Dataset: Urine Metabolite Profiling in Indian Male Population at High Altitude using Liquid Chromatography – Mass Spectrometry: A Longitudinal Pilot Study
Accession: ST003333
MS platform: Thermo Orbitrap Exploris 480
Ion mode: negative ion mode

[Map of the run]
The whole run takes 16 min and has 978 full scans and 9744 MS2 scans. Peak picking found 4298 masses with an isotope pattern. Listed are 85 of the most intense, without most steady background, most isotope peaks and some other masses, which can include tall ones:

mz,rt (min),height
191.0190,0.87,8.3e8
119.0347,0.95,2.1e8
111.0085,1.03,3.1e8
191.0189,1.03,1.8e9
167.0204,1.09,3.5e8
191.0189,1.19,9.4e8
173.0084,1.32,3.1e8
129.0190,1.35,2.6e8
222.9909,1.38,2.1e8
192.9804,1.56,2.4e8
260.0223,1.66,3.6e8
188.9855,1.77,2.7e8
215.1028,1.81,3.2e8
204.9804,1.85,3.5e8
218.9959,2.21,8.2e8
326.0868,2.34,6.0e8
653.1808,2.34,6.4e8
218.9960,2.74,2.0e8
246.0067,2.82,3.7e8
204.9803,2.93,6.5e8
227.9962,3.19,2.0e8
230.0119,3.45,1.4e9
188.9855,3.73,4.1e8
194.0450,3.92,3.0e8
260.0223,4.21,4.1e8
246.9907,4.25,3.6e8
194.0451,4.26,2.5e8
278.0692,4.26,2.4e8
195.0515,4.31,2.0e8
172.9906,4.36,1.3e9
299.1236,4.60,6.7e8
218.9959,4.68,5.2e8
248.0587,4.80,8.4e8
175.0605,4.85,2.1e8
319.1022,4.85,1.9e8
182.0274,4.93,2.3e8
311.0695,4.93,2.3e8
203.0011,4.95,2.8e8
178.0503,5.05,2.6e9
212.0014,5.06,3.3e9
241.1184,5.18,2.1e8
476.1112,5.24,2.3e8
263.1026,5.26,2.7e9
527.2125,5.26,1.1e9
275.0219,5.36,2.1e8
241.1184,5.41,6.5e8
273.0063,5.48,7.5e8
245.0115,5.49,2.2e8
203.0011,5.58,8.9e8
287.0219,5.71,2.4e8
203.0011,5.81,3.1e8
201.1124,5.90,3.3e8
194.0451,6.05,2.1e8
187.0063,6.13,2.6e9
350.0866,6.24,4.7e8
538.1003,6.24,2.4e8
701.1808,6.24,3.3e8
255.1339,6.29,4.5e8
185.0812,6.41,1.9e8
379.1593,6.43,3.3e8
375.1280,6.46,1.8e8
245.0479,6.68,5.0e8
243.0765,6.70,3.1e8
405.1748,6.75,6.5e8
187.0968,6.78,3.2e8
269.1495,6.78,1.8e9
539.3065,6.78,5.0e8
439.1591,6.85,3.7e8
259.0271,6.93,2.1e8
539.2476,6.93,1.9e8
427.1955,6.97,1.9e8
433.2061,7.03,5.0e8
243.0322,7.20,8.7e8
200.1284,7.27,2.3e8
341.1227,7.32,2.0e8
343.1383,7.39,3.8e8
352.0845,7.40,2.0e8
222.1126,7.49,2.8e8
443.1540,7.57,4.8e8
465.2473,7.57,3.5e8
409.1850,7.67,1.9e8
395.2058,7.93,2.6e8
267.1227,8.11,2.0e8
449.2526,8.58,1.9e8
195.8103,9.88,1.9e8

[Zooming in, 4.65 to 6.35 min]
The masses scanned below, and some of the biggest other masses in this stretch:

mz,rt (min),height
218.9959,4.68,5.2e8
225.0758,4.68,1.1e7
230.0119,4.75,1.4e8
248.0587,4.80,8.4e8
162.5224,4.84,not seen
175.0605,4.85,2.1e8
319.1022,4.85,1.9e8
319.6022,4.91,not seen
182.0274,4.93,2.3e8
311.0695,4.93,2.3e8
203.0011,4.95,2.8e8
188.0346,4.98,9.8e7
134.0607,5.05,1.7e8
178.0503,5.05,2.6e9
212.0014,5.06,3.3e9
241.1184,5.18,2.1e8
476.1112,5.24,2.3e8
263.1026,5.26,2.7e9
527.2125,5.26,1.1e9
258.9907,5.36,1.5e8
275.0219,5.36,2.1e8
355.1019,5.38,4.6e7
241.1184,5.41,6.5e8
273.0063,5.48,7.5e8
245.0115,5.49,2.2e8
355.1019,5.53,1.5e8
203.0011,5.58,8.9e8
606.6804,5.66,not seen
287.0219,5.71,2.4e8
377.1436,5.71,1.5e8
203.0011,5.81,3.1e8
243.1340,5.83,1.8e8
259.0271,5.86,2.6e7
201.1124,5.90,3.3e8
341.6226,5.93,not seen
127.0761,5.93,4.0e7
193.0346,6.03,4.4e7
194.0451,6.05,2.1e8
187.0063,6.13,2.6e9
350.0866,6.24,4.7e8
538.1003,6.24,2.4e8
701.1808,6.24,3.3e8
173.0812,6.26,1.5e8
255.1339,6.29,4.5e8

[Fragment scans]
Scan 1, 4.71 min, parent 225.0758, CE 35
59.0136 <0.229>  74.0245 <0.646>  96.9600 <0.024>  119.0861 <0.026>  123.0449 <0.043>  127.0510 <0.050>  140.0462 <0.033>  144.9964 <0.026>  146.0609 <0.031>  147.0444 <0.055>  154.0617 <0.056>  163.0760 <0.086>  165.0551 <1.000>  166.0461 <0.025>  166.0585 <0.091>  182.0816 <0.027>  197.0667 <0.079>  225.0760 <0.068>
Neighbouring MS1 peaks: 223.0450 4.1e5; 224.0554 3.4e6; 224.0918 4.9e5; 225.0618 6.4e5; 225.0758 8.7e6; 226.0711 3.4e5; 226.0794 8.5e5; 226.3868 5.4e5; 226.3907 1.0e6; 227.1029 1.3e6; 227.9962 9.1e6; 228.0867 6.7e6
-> Ion formula C11H13O5-; adduct and structure open.
Peak formulas, by exact mass:
  m/z 225.0760 precursor
  m/z 165.0551 C9H9O3- (C2H4O2 lost)
  m/z 163.0760 C10H11O2- (CH2O3 lost)
  m/z 147.0444 C9H7O2- (C2H6O3 lost)
  m/z 123.0449 C7H7O2-
  m/z 59.0136 C2H3O2-

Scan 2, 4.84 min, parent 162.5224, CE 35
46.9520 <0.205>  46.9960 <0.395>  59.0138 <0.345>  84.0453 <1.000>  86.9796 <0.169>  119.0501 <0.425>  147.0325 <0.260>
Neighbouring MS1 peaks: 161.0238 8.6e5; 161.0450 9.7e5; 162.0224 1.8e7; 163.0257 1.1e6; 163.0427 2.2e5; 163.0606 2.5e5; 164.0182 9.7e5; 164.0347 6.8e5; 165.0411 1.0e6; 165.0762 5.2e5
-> Formula: undetermined. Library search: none.

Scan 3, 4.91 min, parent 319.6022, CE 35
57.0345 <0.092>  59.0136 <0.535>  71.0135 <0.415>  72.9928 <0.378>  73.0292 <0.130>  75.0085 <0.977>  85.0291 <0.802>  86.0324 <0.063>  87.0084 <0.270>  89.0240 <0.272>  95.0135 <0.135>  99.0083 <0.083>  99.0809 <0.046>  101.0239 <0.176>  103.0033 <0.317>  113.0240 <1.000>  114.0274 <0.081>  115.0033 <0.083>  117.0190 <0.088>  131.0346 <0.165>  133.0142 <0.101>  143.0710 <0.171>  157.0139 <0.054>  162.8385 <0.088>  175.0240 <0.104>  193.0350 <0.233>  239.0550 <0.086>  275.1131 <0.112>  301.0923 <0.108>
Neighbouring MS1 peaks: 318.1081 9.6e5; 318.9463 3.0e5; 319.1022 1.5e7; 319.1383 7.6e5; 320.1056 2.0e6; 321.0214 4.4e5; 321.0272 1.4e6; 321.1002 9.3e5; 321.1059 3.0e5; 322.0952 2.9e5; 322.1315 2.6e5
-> Fragments with one fitting formula: 117.0190 C4H5O4-, 115.0033 C4H3O4-, 113.0240 C5H5O3-, 103.0033 C3H3O4-, 101.0239 C4H5O3-, 99.0083 C4H3O3-, 95.0135 C5H3O2-, 89.0240 C3H5O3-, 87.0084 C3H3O3-, 85.0291 C4H5O2-, 75.0085 C2H3O3-, 73.0292 C3H5O2-, 72.9928 C2HO3-, 71.0135 C3H3O2-, 59.0136 C2H3O2-, 57.0345 C3H5O-. Commonly read as 113.0240 (hexuronic acid or hexose fragment), 89.0240 (lactate), though other structures fit. Formula: undetermined. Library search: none.

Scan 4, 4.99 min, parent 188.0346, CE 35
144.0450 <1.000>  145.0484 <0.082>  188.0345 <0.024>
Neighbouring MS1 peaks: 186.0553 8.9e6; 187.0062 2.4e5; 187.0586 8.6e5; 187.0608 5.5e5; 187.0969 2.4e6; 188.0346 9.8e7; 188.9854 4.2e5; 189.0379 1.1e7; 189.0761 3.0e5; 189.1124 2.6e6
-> C10H6NO3-; most likely C10H7NO3 as [M-H]-. No structure assigned.
Peak formulas, by exact mass:
  m/z 188.0345 precursor
  m/z 144.0450 C9H6NO- (CO2 lost)
Chance of each structure for C10H7NO3 [M-H]-:
  Kynurenic acid, O=C(O)c1cc(=O)c2ccccc2[nH]1, p=0.36
  4-oxo-1H-quinoline-3-carboxylic acid, O=C(O)c1cnc2ccccc2c1O, p=0.04
  none of these, p=0.60

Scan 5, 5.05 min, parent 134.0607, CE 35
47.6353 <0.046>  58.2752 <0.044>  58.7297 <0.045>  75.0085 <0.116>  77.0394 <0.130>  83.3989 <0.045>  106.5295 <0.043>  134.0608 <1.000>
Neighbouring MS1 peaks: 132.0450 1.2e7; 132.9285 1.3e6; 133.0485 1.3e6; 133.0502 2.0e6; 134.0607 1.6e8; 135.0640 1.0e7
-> C8H8NO-; most likely C8H9NO as [M-H]-. No structure assigned.

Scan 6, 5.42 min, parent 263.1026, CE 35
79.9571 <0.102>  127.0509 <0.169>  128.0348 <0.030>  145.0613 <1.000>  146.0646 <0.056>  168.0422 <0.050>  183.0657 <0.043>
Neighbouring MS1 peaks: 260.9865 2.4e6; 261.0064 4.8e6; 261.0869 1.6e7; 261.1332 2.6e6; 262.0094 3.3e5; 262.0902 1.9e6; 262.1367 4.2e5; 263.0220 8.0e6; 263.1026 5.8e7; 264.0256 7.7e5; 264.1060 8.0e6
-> Ion formula C13H15N2O4-; adduct and structure open. Class: Carboxylic acids and derivatives.
Peak formulas, by exact mass:
  m/z 183.0657 C9H11O4- (C4H4N2 lost)
  m/z 145.0613 C5H9N2O3-
  m/z 127.0509 C5H7N2O2-

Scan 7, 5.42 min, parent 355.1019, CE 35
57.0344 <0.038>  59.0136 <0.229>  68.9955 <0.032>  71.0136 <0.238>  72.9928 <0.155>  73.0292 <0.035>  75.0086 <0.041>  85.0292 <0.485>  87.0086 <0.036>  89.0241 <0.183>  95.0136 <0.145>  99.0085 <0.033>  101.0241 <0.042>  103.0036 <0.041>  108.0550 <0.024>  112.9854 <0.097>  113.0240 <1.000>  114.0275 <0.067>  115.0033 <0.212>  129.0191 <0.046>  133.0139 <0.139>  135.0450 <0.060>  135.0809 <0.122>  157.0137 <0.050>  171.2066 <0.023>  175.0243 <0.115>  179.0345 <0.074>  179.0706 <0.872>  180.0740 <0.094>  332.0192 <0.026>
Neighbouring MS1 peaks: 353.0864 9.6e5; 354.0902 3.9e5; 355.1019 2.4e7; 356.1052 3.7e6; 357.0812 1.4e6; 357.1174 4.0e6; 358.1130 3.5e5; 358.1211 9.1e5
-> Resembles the [M-H]- spectrum of 4-Methylumbelliferyl glucuronide (Cc1cc(=O)oc2cc(OC3OC(C(=O)O)C(O)C(O)C3O)ccc12, m/z 351.0722); the precursor differs by +H4. Formula C16H20O9, [M-H]-. Most simply four more hydrogens, position undetermined. The scaffold is a hypothesis.
Peak formulas, by exact mass:
  m/z 179.0706 C10H11O3-
  m/z 179.0345 C9H7O4-
  m/z 175.0243 C6H7O6-
  m/z 157.0137 C6H5O5-
  m/z 135.0809 C9H11O-
  m/z 129.0191 C5H5O4-
  m/z 115.0033 C4H3O4-
  m/z 113.0240 C5H5O3-
  m/z 103.0036 C3H3O4-
  m/z 99.0085 C4H3O3-
  m/z 95.0136 C5H3O2-
  m/z 89.0241 C3H5O3-
  m/z 87.0086 C3H3O3-
  m/z 85.0292 C4H5O2-
  m/z 75.0086 C2H3O3-
  m/z 73.0292 C3H5O2-
  m/z 72.9928 C2HO3-
  m/z 71.0136 C3H3O2-
  m/z 59.0136 C2H3O2-
  m/z 57.0344 C3H5O-

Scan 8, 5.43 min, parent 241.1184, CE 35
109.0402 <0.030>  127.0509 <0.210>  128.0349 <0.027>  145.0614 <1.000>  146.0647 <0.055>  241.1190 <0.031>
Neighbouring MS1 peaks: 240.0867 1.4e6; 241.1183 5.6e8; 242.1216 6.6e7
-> Ion formula C11H17N2O4-; adduct and structure open. Class: Carboxylic acids and derivatives.
Peak formulas, by exact mass:
  m/z 241.1190 precursor
  m/z 145.0614 C5H9N2O3- (C6H8O lost)
  m/z 127.0509 C5H7N2O2-

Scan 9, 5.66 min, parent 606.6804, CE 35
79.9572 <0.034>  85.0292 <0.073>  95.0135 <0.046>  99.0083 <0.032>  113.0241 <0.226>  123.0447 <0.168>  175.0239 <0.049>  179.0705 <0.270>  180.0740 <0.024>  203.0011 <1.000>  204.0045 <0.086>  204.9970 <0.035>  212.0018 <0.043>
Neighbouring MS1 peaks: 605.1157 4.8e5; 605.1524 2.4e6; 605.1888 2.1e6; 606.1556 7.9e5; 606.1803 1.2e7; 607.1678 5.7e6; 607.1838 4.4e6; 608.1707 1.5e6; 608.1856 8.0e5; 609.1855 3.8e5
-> Fragments with one fitting formula: 123.0447 C7H7O2-, 113.0241 C5H5O3-, 85.0292 C4H5O2-. Commonly read as 113.0241 (hexuronic acid or hexose fragment), though other structures fit. Formula: undetermined. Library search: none.

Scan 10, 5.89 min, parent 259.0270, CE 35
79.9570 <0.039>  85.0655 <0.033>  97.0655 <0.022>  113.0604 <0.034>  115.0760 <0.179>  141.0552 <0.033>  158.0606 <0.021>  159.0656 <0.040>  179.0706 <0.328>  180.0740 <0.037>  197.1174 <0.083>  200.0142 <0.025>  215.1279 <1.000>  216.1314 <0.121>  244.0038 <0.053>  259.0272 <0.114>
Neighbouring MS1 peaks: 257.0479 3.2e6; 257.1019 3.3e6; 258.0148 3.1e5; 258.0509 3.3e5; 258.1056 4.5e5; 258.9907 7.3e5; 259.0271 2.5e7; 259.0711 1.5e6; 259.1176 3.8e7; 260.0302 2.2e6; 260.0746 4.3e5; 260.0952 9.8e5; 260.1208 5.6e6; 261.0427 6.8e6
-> C10H11O6S-; most likely C10H12O6S as [M-H]-. No structure assigned. Some main peaks are unassigned, so the spectrum may be mixed. The spectrum may be mixed.

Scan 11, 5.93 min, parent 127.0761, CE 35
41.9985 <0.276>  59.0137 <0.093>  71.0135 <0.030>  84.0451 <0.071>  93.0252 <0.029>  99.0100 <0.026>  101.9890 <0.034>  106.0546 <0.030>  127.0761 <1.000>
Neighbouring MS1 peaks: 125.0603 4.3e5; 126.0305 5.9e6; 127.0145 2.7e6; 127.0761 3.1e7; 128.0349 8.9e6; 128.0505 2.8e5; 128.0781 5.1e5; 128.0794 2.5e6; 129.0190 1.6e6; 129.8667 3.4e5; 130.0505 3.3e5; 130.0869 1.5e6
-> Ion formula C7H11O2-; adduct and structure open.

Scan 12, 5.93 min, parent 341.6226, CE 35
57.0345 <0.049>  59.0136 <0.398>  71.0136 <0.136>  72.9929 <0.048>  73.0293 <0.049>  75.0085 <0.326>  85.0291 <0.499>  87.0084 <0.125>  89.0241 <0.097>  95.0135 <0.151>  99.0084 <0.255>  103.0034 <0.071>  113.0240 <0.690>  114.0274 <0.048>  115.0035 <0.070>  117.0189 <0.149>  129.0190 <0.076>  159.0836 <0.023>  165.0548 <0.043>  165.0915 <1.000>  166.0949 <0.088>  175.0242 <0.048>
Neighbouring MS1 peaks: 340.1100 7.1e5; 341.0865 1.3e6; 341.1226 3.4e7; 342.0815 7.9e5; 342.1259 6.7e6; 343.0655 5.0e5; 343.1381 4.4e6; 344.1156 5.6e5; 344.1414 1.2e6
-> Fragments with one fitting formula: 129.0190 C5H5O4-, 117.0189 C4H5O4-, 115.0035 C4H3O4-, 113.0240 C5H5O3-, 103.0034 C3H3O4-, 99.0084 C4H3O3-, 95.0135 C5H3O2-, 89.0241 C3H5O3-, 87.0084 C3H3O3-, 85.0291 C4H5O2-, 75.0085 C2H3O3-, 71.0136 C3H3O2-, 59.0136 C2H3O2-. Commonly read as 113.0240 (hexuronic acid or hexose fragment), though other structures fit. Formula: undetermined. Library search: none.

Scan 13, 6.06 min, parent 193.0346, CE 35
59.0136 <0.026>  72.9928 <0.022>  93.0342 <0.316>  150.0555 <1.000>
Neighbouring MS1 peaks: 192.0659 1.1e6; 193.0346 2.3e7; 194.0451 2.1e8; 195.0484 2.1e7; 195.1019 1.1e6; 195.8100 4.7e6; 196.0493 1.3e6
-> C6H9O7-; most likely C6H10O7 as [M-H]-. No structure assigned. Some main peaks are unassigned, so the spectrum may be mixed.

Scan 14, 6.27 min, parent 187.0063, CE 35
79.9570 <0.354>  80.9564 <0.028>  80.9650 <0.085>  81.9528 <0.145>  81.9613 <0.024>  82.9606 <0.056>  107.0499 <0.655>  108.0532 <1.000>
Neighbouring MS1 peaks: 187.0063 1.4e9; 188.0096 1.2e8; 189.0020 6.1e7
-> Ion formula C7H7O4S-; adduct and structure open. Some main peaks are unassigned, so the spectrum may be mixed.

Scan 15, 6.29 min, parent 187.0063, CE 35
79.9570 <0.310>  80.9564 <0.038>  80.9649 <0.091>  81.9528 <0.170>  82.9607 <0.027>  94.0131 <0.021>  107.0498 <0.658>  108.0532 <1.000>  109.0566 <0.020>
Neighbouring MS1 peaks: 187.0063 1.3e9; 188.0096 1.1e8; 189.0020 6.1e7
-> Ion formula C7H7O4S-; adduct and structure open. Some main peaks are unassigned, so the spectrum may be mixed.

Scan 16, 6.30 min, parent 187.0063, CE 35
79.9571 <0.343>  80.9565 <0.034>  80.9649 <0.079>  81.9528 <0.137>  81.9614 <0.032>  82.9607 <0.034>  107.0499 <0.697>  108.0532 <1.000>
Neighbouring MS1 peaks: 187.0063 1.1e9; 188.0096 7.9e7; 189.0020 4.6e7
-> Ion formula C7H7O4S-; adduct and structure open. Some main peaks are unassigned, so the spectrum may be mixed.

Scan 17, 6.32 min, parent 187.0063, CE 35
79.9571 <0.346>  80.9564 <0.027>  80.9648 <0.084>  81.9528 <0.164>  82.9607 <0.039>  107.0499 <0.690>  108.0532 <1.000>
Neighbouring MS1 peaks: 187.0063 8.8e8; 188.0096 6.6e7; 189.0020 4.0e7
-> Ion formula C7H7O4S-; adduct and structure open. Some main peaks are unassigned, so the spectrum may be mixed.

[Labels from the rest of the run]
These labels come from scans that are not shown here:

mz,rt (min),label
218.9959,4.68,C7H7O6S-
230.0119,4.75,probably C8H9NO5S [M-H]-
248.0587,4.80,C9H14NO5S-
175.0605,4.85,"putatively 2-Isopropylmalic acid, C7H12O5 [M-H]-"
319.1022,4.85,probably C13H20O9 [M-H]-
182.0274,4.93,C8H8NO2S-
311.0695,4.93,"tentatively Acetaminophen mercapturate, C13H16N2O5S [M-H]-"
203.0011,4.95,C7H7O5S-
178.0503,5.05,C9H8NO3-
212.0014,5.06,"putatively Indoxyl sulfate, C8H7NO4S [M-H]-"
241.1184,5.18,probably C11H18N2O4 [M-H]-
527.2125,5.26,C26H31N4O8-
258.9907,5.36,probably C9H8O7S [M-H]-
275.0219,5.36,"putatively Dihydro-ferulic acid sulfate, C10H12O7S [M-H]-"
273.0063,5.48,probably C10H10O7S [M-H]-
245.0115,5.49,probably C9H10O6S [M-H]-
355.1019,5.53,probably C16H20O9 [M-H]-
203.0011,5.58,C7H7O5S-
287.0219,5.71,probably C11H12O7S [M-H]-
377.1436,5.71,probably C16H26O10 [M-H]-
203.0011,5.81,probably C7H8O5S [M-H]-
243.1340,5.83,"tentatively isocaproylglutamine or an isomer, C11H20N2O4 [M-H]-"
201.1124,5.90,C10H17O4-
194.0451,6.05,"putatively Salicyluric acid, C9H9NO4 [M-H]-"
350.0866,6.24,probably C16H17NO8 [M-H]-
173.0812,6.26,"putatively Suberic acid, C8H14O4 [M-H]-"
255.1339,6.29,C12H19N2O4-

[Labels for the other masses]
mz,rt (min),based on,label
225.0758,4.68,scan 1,C11H13O5-
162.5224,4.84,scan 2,unlabelled
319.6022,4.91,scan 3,unlabelled
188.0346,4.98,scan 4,probably C10H7NO3 [M-H]-
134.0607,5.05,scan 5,probably C8H9NO [M-H]-
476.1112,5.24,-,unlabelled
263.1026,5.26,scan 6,C13H15N2O4-
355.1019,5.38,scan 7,probably C16H20O9 [M-H]-
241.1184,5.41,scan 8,C11H17N2O4-
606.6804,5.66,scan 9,unlabelled
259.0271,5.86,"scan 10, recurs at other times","probably C10H12O6S [M-H]- (the spectrum may be mixed) (perhaps background, or a peak's tail)"
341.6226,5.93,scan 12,unlabelled
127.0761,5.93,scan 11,probably C7H11O2-
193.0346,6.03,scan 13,probably C6H10O7 [M-H]- (the spectrum may be mixed)
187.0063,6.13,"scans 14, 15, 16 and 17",probably C7H7O4S- (the spectrum may be mixed)
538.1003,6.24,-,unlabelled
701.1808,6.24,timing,probably [2M-H]- of the molecule that gives 350.0866 (C16H17NO8)

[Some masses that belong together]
- At 6.24 min, 2 masses probably come from one molecule, C16H17NO8: 350.0866 [M-H]- and 701.1808 [2M-H]-.